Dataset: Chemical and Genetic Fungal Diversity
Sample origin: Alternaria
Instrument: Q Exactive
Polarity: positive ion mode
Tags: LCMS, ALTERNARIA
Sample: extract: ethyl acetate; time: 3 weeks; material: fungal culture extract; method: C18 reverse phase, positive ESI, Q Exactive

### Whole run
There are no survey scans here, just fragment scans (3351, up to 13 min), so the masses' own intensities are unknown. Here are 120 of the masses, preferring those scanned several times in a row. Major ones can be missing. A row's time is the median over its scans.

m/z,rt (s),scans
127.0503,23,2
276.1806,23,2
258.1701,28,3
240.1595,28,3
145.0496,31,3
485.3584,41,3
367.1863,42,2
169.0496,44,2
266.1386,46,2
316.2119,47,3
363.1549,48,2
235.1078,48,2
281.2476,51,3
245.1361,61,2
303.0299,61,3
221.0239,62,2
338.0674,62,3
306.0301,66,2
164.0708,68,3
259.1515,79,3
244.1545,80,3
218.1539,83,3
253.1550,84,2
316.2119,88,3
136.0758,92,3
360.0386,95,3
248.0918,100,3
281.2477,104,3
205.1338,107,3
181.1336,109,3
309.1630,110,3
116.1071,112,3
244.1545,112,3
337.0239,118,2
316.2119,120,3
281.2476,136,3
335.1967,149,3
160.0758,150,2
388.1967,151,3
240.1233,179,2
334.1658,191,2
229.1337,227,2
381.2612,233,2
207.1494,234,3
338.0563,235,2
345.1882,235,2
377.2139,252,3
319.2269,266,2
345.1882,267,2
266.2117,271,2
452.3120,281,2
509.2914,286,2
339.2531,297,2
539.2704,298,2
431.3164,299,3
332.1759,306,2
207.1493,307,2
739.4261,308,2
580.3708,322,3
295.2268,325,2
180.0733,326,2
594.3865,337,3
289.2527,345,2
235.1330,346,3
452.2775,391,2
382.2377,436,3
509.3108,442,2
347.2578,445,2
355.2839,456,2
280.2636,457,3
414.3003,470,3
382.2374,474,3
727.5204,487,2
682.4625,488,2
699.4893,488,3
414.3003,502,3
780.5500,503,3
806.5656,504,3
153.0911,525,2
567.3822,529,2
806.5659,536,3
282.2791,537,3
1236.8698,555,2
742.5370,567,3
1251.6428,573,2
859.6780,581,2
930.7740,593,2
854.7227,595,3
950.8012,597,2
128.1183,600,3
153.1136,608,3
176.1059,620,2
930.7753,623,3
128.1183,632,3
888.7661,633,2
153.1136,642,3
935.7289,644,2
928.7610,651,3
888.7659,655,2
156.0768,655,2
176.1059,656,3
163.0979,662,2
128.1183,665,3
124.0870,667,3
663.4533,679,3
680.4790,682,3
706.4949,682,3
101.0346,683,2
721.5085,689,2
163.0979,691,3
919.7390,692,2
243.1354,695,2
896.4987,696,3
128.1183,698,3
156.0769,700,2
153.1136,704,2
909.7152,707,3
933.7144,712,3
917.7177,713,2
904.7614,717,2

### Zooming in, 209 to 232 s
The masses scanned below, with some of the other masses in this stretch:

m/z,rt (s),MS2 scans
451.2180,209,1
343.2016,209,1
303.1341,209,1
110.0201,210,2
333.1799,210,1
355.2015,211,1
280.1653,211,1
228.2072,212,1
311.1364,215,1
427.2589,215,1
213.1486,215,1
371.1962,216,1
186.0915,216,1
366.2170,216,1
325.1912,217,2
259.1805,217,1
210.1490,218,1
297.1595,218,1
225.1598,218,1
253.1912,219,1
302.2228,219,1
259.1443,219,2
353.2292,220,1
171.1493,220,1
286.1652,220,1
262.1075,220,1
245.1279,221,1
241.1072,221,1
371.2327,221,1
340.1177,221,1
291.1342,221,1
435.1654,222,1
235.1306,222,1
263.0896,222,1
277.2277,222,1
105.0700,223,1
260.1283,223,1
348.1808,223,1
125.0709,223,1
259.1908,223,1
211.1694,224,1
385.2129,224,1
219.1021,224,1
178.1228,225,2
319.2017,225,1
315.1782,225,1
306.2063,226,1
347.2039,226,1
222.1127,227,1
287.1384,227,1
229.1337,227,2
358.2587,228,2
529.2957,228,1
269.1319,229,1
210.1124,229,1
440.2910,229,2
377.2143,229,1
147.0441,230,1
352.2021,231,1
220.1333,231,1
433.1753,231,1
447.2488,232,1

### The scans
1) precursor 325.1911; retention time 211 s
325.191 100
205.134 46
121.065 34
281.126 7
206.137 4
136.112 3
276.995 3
Composition C20H25N2O2+; not identified further. (p = 1.00).
Fragment ions: m/z 121.065 C8H9O+; m/z 136.112 C9H14N+; m/z 205.134 C12H17N2O+; m/z 325.191 C20H25N2O2+ (precursor)

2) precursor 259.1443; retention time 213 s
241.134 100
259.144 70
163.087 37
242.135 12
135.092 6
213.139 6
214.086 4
Likely formula C15H18N2O2 ([M+H]+, ion C15H19N2O2+). (p = 0.90).
Fragment ions: m/z 135.092 C8H11N2+; m/z 163.087 C9H11N2O+ (C6H8O lost); m/z 213.139 C14H17N2+ (CH2O2 lost); m/z 214.086 C13H12NO2+ (C2H7N lost); m/z 241.134 C15H17N2O+ (H2O lost); m/z 259.144 C15H19N2O2+ (precursor)

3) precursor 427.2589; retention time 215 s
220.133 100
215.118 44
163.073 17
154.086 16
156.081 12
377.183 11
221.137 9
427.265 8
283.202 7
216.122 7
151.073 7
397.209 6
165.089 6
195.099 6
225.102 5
Likely formula C25H34N2O4 ([M+H]+, ion C25H35N2O4+). (p = 0.71).
Fragment ions: m/z 154.086 C8H12NO2+; m/z 156.081 C11H10N+; m/z 215.118 C13H15N2O+; m/z 220.133 C13H18NO2+; m/z 225.102 C14H13N2O+; m/z 283.202 C15H27N2O3+

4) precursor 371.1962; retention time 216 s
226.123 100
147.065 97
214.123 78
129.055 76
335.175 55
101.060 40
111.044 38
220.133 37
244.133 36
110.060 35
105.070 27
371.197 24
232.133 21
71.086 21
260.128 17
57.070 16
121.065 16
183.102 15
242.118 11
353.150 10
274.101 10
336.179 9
Tentative composition C21H27N2O4+. (p = 0.78).
Fragment ions: m/z 57.070 C4H9+; m/z 71.086 C5H11+; m/z 101.060 C5H9O2+; m/z 105.070 C8H9+; m/z 110.060 C6H8NO+; m/z 111.044 C6H7O2+; m/z 121.065 C8H9O+; m/z 129.055 C6H9O3+; m/z 147.065 C6H11O4+; m/z 183.102 C10H15O3+; m/z 214.123 C14H16NO+; m/z 220.133 C13H18NO2+; m/z 226.123 C15H16NO+; m/z 232.133 C14H18NO2+; m/z 242.118 C15H16NO2+; m/z 244.133 C15H18NO2+; m/z 260.128 C15H18NO3+; m/z 335.175 C21H23N2O2+ (2 H2O lost); m/z 371.197 C21H27N2O4+ (precursor)

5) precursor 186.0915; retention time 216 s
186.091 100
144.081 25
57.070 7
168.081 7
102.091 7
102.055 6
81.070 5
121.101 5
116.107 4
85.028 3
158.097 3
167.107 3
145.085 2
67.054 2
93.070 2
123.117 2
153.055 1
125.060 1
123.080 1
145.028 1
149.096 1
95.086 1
Composition C12H12NO+; not identified further. (p = 0.99).
Fragment ions: m/z 67.054 C5H7+; m/z 81.070 C6H9+; m/z 93.070 C7H9+ (C5H3NO lost); m/z 144.081 C10H10N+ (C2H2O lost); m/z 158.097 C11H12N+ (CO lost); m/z 168.081 C12H10N+ (H2O lost); m/z 186.091 C12H12NO+ (precursor)

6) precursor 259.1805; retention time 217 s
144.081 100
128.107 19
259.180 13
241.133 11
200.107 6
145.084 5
Likely formula C16H22N2O ([M+H]+, ion C16H23N2O+). (p = 0.94). Likely class: Indoles and derivatives.
Fragment ions: m/z 128.107 C7H14NO+; m/z 144.081 C10H10N+; m/z 200.107 C13H14NO+ (C3H9N lost); m/z 259.180 C16H23N2O+ (precursor)

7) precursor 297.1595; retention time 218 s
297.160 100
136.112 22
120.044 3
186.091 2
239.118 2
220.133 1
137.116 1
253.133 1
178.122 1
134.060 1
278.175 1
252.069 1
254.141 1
Composition C18H21N2O2+; not identified further. (p = 1.00).
Fragment ions: m/z 120.044 C7H6NO+; m/z 134.060 C8H8NO+; m/z 136.112 C9H14N+; m/z 178.122 C11H16NO+; m/z 186.091 C12H12NO+; m/z 220.133 C13H18NO2+ (C5H3N lost); m/z 239.118 C15H15N2O+ (C3H6O lost); m/z 253.133 C16H17N2O+ (C2H4O lost); m/z 297.160 C18H21N2O2+ (precursor)

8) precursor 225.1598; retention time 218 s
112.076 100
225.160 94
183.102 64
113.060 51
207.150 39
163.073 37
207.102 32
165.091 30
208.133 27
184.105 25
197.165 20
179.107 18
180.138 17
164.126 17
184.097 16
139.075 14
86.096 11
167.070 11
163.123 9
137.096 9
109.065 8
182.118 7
Composition C12H21N2O2+; not identified further. (p = 0.98). Likely class: Carboxylic acids and derivatives.
Fragment ions: m/z 86.096 C5H12N+; m/z 109.065 C7H9O+; m/z 112.076 C6H10NO+; m/z 113.060 C6H9O2+; m/z 137.096 C9H13O+ (C3H8N2O lost); m/z 139.075 C8H11O2+ (C4H10N2 lost); m/z 163.123 C10H15N2+ (C2H6O2 lost); m/z 165.091 C10H13O2+ (C2H8N2 lost); m/z 179.107 C11H15O2+ (CH6N2 lost); m/z 180.138 C11H18NO+ (CH3NO lost); m/z 182.118 C10H16NO2+ (C2H5N lost); m/z 197.165 C11H21N2O+ (CO lost); m/z 207.150 C12H19N2O+ (H2O lost); m/z 208.133 C12H18NO2+ (NH3 lost); m/z 225.160 C12H21N2O2+ (precursor)

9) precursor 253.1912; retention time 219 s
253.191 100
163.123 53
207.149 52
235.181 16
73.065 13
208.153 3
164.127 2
Likely formula C14H24N2O2 ([M+H]+, ion C14H25N2O2+). (p = 0.86).
Fragment ions: m/z 73.065 C4H9O+; m/z 163.123 C10H15N2+ (C4H10O2 lost); m/z 207.149 C12H19N2O+ (C2H6O lost); m/z 235.181 C14H23N2O+ (H2O lost); m/z 253.191 C14H25N2O2+ (precursor)

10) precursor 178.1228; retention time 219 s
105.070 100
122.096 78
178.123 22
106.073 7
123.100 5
Composition C11H16NO+; not identified further. (p = 1.00). Likely class: Benzene and substituted derivatives.
Fragment ions: m/z 105.070 C8H9+ (C3H7NO lost); m/z 122.096 C8H12N+ (C3H4O lost); m/z 178.123 C11H16NO+ (precursor)

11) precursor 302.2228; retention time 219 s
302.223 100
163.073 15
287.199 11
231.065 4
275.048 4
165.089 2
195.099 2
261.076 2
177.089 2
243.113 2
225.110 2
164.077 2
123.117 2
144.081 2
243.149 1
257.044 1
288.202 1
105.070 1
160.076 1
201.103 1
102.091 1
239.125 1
Composition C18H28N3O+; not identified further. A better scan would help confirm this.

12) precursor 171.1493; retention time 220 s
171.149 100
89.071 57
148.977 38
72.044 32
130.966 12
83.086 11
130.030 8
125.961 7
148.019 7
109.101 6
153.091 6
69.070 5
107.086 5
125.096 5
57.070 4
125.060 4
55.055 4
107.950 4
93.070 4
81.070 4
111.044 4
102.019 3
Composition C9H19N2O+; not identified further. (p = 0.96).
Fragment ions: m/z 55.055 C4H7+; m/z 57.070 C4H9+; m/z 69.070 C5H9+; m/z 72.044 C3H6NO+ (C6H13N lost); m/z 81.070 C6H9+ (C3H10N2O lost); m/z 83.086 C6H11+ (C3H8N2O lost); m/z 89.071 C3H9N2O+ (C6H10 lost); m/z 93.070 C7H9+; m/z 107.086 C8H11+; m/z 109.101 C8H13+ (CH6N2O lost); m/z 125.096 C8H13O+ (CH6N2 lost); m/z 171.149 C9H19N2O+ (precursor)
Possible structures for C9H18N2O [M+H]+ (probability): 18% 3-Cyclohexyl-1,1-dimethylurea, CN(C)C(=O)NC1CCCCC1; 82% not listed

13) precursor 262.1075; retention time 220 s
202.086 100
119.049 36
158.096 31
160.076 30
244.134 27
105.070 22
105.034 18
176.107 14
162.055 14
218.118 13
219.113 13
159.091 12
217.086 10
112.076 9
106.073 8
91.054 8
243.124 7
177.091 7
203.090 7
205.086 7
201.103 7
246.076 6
Composition C14H16NO4+; not identified further. (p = 0.99).
Fragment ions: m/z 91.054 C7H7+; m/z 105.034 C7H5O+; m/z 105.070 C8H9+; m/z 112.076 C6H10NO+; m/z 119.049 C8H7O+; m/z 158.096 C11H12N+; m/z 160.076 C10H10NO+; m/z 162.055 C9H8NO2+; m/z 176.107 C11H14NO+ (C3H2O3 lost); m/z 177.091 C11H13O2+ (C3H3NO2 lost); m/z 202.086 C12H12NO2+ (C2H4O2 lost); m/z 205.086 C12H13O3+ (C2H3NO lost); m/z 217.086 C13H13O3+ (CH3NO lost); m/z 218.118 C13H16NO2+ (CO2 lost); m/z 246.076 C13H12NO4+ (CH4 lost)

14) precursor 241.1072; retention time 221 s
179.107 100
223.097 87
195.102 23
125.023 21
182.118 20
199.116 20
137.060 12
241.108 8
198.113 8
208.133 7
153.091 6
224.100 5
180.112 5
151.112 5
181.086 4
Likely formula C12H16O5 ([M+H]+, ion C12H17O5+). (p = 0.99).
Fragment ions: m/z 125.023 C6H5O3+; m/z 137.060 C8H9O2+; m/z 151.112 C10H15O+ (C2H2O4 lost); m/z 153.091 C9H13O2+ (C3H4O3 lost); m/z 179.107 C11H15O2+ (CH2O3 lost); m/z 181.086 C10H13O3+ (C2H4O2 lost); m/z 195.102 C11H15O3+ (CH2O2 lost); m/z 223.097 C12H15O4+ (H2O lost); m/z 241.108 C12H17O5+ (precursor)

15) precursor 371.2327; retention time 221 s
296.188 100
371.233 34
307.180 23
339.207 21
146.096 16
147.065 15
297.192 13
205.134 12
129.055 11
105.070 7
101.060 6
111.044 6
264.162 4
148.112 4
Tentative formulas, best first: C22H31N2O3+ 0.53. If right, neutral C22H30N2O3, [M+H]+. If C22H31N2O3+: fragment formulas: 339.207 C21H27N2O2+, 307.180 C20H23N2O+, 205.134 C12H17N2O+, 148.112 C10H14N+, 146.096 C10H12N+, 129.055 C6H9O3+, 111.044 C6H7O2+, 105.070 C8H9+, 101.060 C5H9O2+. Neutral losses: CH4O to 339.207.

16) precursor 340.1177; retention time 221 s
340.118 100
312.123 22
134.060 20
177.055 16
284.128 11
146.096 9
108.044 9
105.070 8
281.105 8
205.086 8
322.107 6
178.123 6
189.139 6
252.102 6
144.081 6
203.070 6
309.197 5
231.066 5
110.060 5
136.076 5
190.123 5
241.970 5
Tentative composition C19H18NO5+. (p = 0.69).
Fragment ions: m/z 105.070 C8H9+; m/z 108.044 C6H6NO+; m/z 110.060 C6H8NO+; m/z 134.060 C8H8NO+; m/z 136.076 C8H10NO+; m/z 144.081 C10H10N+; m/z 146.096 C10H12N+; m/z 177.055 C10H9O3+; m/z 203.070 C12H11O3+; m/z 205.086 C12H13O3+; m/z 231.066 C13H11O4+; m/z 252.102 C16H14NO2+ (C3H4O3 lost); m/z 281.105 C17H15NO3+•; m/z 284.128 C17H18NO3+ (C2O2 lost); m/z 312.123 C18H18NO4+ (CO lost); m/z 322.107 C19H16NO4+ (H2O lost); m/z 340.118 C19H18NO5+ (precursor)

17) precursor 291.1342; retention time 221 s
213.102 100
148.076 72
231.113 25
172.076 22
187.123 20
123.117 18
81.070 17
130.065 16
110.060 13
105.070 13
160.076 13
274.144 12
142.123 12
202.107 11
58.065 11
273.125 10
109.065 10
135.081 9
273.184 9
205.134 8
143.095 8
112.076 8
Composition C15H19N2O4+; not identified further. (p = 0.96).
Fragment ions: m/z 58.065 C3H8N+; m/z 81.070 C6H9+; m/z 105.070 C8H9+; m/z 109.065 C7H9O+; m/z 110.060 C6H8NO+; m/z 112.076 C6H10NO+; m/z 123.117 C9H15+; m/z 130.065 C9H8N+; m/z 135.081 C9H11O+; m/z 148.076 C9H10NO+; m/z 160.076 C10H10NO+; m/z 172.076 C11H10NO+; m/z 187.123 C12H15N2+; m/z 202.107 C9H16NO4+ (C6H3N lost); m/z 205.134 C12H17N2O+ (C3H2O3 lost); m/z 213.102 C13H13N2O+ (C2H6O3 lost); m/z 231.113 C13H15N2O2+ (C2H4O2 lost)
Possible structures for C15H18N2O4 [M+H]+ (probability): 7% CC(=O)OC(C)C(NCc1c[nH]c2ccccc12)C(=O)O; 3% CC(=O)Nc1ccccc1CN1CCC(OC(C)=O)C1=O; 90% not listed

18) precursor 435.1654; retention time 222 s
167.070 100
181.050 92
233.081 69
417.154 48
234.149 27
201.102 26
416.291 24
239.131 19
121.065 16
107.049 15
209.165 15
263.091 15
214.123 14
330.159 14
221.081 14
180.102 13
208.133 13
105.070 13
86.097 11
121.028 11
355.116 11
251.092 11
Tentative formulas, best first: C23H23N4O5+ 0.10. Neutral losses: H2O to 417.154. Fragments with one fitting formula: 121.065 C8H9O+, 107.049 C7H7O+, 105.070 C8H9+, 86.097 C5H12N+.

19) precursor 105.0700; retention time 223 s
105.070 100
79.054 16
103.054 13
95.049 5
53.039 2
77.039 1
Composition C8H9+; not identified further. (p = 1.00).
Fragment ions: m/z 53.039 C4H5+ (C4H4 lost); m/z 77.039 C6H5+ (C2H4 lost); m/z 79.054 C6H7+ (C2H2 lost); m/z 105.070 C8H9+ (precursor)

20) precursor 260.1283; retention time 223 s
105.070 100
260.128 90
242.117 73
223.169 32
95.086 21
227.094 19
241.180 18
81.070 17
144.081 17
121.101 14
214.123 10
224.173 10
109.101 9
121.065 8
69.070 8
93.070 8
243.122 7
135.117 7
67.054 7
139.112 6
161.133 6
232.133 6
Composition C15H18NO3+; not identified further. (p = 1.00).
Fragment ions: m/z 67.054 C5H7+; m/z 69.070 C5H9+; m/z 81.070 C6H9+; m/z 93.070 C7H9+; m/z 95.086 C7H11+; m/z 105.070 C8H9+; m/z 109.101 C8H13+; m/z 121.065 C8H9O+; m/z 121.101 C9H13+; m/z 135.117 C10H15+; m/z 139.112 C9H15O+; m/z 144.081 C10H10N+; m/z 161.133 C12H17+ (C3HNO3 lost); m/z 214.123 C14H16NO+ (CH2O2 lost); m/z 227.094 C14H13NO2+•; m/z 232.133 C14H18NO2+ (CO lost); m/z 242.117 C15H16NO2+ (H2O lost); m/z 260.128 C15H18NO3+ (precursor)

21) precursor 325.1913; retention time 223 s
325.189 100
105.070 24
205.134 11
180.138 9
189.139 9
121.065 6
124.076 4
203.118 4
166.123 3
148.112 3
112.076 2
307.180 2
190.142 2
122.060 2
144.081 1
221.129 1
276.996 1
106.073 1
Composition C20H25N2O2+; not identified further. (p = 1.00).
Fragment ions: m/z 105.070 C8H9+; m/z 112.076 C6H10NO+; m/z 121.065 C8H9O+; m/z 122.060 C7H8NO+; m/z 124.076 C7H10NO+; m/z 144.081 C10H10N+; m/z 148.112 C10H14N+; m/z 166.123 C10H16NO+; m/z 180.138 C11H18NO+; m/z 189.139 C12H17N2+; m/z 203.118 C12H15N2O+; m/z 205.134 C12H17N2O+; m/z 221.129 C12H17N2O2+; m/z 307.180 C20H23N2O+ (H2O lost); m/z 325.189 C20H25N2O2+ (precursor)

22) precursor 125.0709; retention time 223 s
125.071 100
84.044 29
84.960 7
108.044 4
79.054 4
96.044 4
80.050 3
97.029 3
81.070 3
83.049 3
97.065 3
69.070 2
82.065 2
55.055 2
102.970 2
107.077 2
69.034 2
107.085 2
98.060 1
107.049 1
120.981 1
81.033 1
Composition C6H9N2O+; not identified further. (p = 1.00).
Fragment ions: m/z 55.055 C4H7+ (C2H2N2O lost); m/z 69.034 C4H5O+ (C2H4N2 lost); m/z 69.070 C5H9+ (CN2O lost); m/z 80.050 C5H6N+ (CH3NO lost); m/z 81.033 C5H5O+ (CH4N2 lost); m/z 82.065 C5H8N+ (HNCO lost); m/z 83.049 C5H7O+ (CH2N2 lost); m/z 84.044 C4H6NO+ (C2H3N lost); m/z 96.044 C5H6NO+ (CH3N lost); m/z 98.060 C5H8NO+ (HCN lost); m/z 108.044 C6H6NO+ (NH3 lost); m/z 125.071 C6H9N2O+ (precursor)

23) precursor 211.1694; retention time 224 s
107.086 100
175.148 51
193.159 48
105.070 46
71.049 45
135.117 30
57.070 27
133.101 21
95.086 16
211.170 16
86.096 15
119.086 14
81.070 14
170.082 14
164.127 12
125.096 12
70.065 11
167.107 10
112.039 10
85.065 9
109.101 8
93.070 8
Precursor ion composition C13H23O2+; no structure assigned.
Fragment ions: m/z 57.070 C4H9+; m/z 71.049 C4H7O+; m/z 81.070 C6H9+; m/z 85.065 C5H9O+; m/z 93.070 C7H9+; m/z 95.086 C7H11+; m/z 105.070 C8H9+; m/z 107.086 C8H11+; m/z 109.101 C8H13+; m/z 125.096 C8H13O+ (C5H10O lost); m/z 133.101 C10H13+; m/z 135.117 C10H15+ (C3H8O2 lost); m/z 167.107 C10H15O2+ (C3H8 lost); m/z 175.148 C13H19+ (2 H2O lost); m/z 193.159 C13H21O+ (H2O lost); m/z 211.170 C13H23O2+ (precursor)

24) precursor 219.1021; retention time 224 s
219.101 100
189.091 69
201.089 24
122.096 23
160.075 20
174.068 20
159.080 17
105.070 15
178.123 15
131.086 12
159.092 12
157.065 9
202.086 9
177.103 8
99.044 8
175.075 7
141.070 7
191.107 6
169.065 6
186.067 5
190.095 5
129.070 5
Composition C13H15O3+; not identified further. (p = 0.98).
Fragment ions: m/z 99.044 C5H7O2+; m/z 105.070 C8H9+; m/z 129.070 C10H9+ (C3H6O3 lost); m/z 131.086 C10H11+ (C3H4O3 lost); m/z 141.070 C11H9+ (C2H6O3 lost); m/z 157.065 C11H9O+ (C2H6O2 lost); m/z 159.080 C11H11O+ (C2H4O2 lost); m/z 169.065 C12H9O+; m/z 174.068 C11H10O2+•; m/z 175.075 C11H11O2+ (C2H4O lost); m/z 189.091 C12H13O2+ (CH2O lost); m/z 191.107 C12H15O2+ (CO lost); m/z 219.101 C13H15O3+ (precursor)
Possible structures for C13H16O4 [M+H-H2O]+ (probability): 14% CC(=O)c1ccc2c(c1)C(O)C(C(C)(C)O)O2; 86% not listed

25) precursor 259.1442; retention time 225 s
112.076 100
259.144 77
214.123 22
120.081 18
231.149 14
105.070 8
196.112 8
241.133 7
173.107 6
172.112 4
Likely formula C15H18N2O2 ([M+H]+, ion C15H19N2O2+). (p = 0.80).
Fragment ions: m/z 105.070 C8H9+; m/z 112.076 C6H10NO+; m/z 120.081 C8H10N+; m/z 172.112 C12H14N+ (C3H5NO2 lost); m/z 173.107 C11H13N2+ (C4H6O2 lost); m/z 196.112 C14H14N+ (CH5NO2 lost); m/z 214.123 C14H16NO+ (CH3NO lost); m/z 231.149 C14H19N2O+ (CO lost); m/z 241.133 C15H17N2O+ (H2O lost); m/z 259.144 C15H19N2O2+ (precursor)

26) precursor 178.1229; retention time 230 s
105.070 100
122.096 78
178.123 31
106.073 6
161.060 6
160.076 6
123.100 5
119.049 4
Likely N-Phenethylpropionamide, CCC(=O)NCCc1ccccc1 (C11H15NO, [M+H]+). (p = 0.75). Likely class: Benzene and substituted derivatives.
Fragment ions: m/z 105.070 C8H9+ (C3H7NO lost); m/z 119.049 C8H7O+ (C3H9N lost); m/z 122.096 C8H12N+ (C3H4O lost); m/z 178.123 C11H16NO+ (precursor)
Possible structures for C11H15NO [M+H]+ (probability): 75% N-Phenethylpropionamide, CCC(=O)NCCc1ccccc1; 25% not listed

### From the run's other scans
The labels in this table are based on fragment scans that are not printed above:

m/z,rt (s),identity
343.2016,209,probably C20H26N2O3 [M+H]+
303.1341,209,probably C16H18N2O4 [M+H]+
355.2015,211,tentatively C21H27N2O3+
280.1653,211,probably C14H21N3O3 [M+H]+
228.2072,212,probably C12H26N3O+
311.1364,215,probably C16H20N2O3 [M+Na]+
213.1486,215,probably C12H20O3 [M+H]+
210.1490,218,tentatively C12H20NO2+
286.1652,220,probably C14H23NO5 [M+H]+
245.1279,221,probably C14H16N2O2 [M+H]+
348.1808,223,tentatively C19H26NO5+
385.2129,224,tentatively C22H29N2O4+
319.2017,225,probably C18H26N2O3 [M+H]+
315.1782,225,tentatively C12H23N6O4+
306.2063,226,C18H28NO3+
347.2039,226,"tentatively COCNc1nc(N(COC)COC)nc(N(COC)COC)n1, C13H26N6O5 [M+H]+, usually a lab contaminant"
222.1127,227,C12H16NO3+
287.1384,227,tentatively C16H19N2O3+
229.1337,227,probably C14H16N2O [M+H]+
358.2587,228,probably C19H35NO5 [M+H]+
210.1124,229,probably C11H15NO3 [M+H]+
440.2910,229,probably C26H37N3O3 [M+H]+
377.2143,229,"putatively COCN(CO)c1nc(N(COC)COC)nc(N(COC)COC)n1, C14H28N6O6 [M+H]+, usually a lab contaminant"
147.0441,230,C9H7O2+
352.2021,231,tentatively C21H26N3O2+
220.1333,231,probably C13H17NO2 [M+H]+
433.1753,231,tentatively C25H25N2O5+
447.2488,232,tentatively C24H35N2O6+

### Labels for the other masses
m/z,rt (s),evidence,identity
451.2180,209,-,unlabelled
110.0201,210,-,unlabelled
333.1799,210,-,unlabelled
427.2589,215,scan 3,probably C25H34N2O4 [M+H]+
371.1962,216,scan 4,tentatively C21H27N2O4+
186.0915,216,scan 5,C12H12NO+
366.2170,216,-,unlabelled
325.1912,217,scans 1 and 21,C20H25N2O2+
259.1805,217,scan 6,probably C16H22N2O [M+H]+
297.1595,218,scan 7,C18H21N2O2+
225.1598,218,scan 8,C12H21N2O2+
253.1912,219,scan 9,probably C14H24N2O2 [M+H]+
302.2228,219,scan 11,probably C18H28N3O+
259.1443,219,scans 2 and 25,probably C15H18N2O2 [M+H]+
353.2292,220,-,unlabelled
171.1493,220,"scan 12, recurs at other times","C9H19N2O+ (perhaps background, or a peak's tail)"
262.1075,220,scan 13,C14H16NO4+
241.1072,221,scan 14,probably C12H16O5 [M+H]+
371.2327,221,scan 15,unlabelled
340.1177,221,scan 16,tentatively C19H18NO5+
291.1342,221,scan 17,C15H19N2O4+
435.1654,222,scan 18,unlabelled
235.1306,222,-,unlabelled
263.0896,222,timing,probably [M+Na]+ of the molecule that gives 241.1072 (C12H16O5)
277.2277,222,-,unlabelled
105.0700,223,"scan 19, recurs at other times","C8H9+ (perhaps background, or a peak's tail)"
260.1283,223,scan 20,C15H18NO3+
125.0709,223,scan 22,C6H9N2O+
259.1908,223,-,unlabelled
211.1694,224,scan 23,C13H23O2+
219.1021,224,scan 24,C13H15O3+
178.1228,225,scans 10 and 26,"likely N-Phenethylpropionamide, C11H15NO [M+H]+"
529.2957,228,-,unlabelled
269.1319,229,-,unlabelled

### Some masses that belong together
- At 221 s, 2 masses probably come from one molecule, C12H16O5: 241.1072 [M+H]+ and 263.0896 [M+Na]+.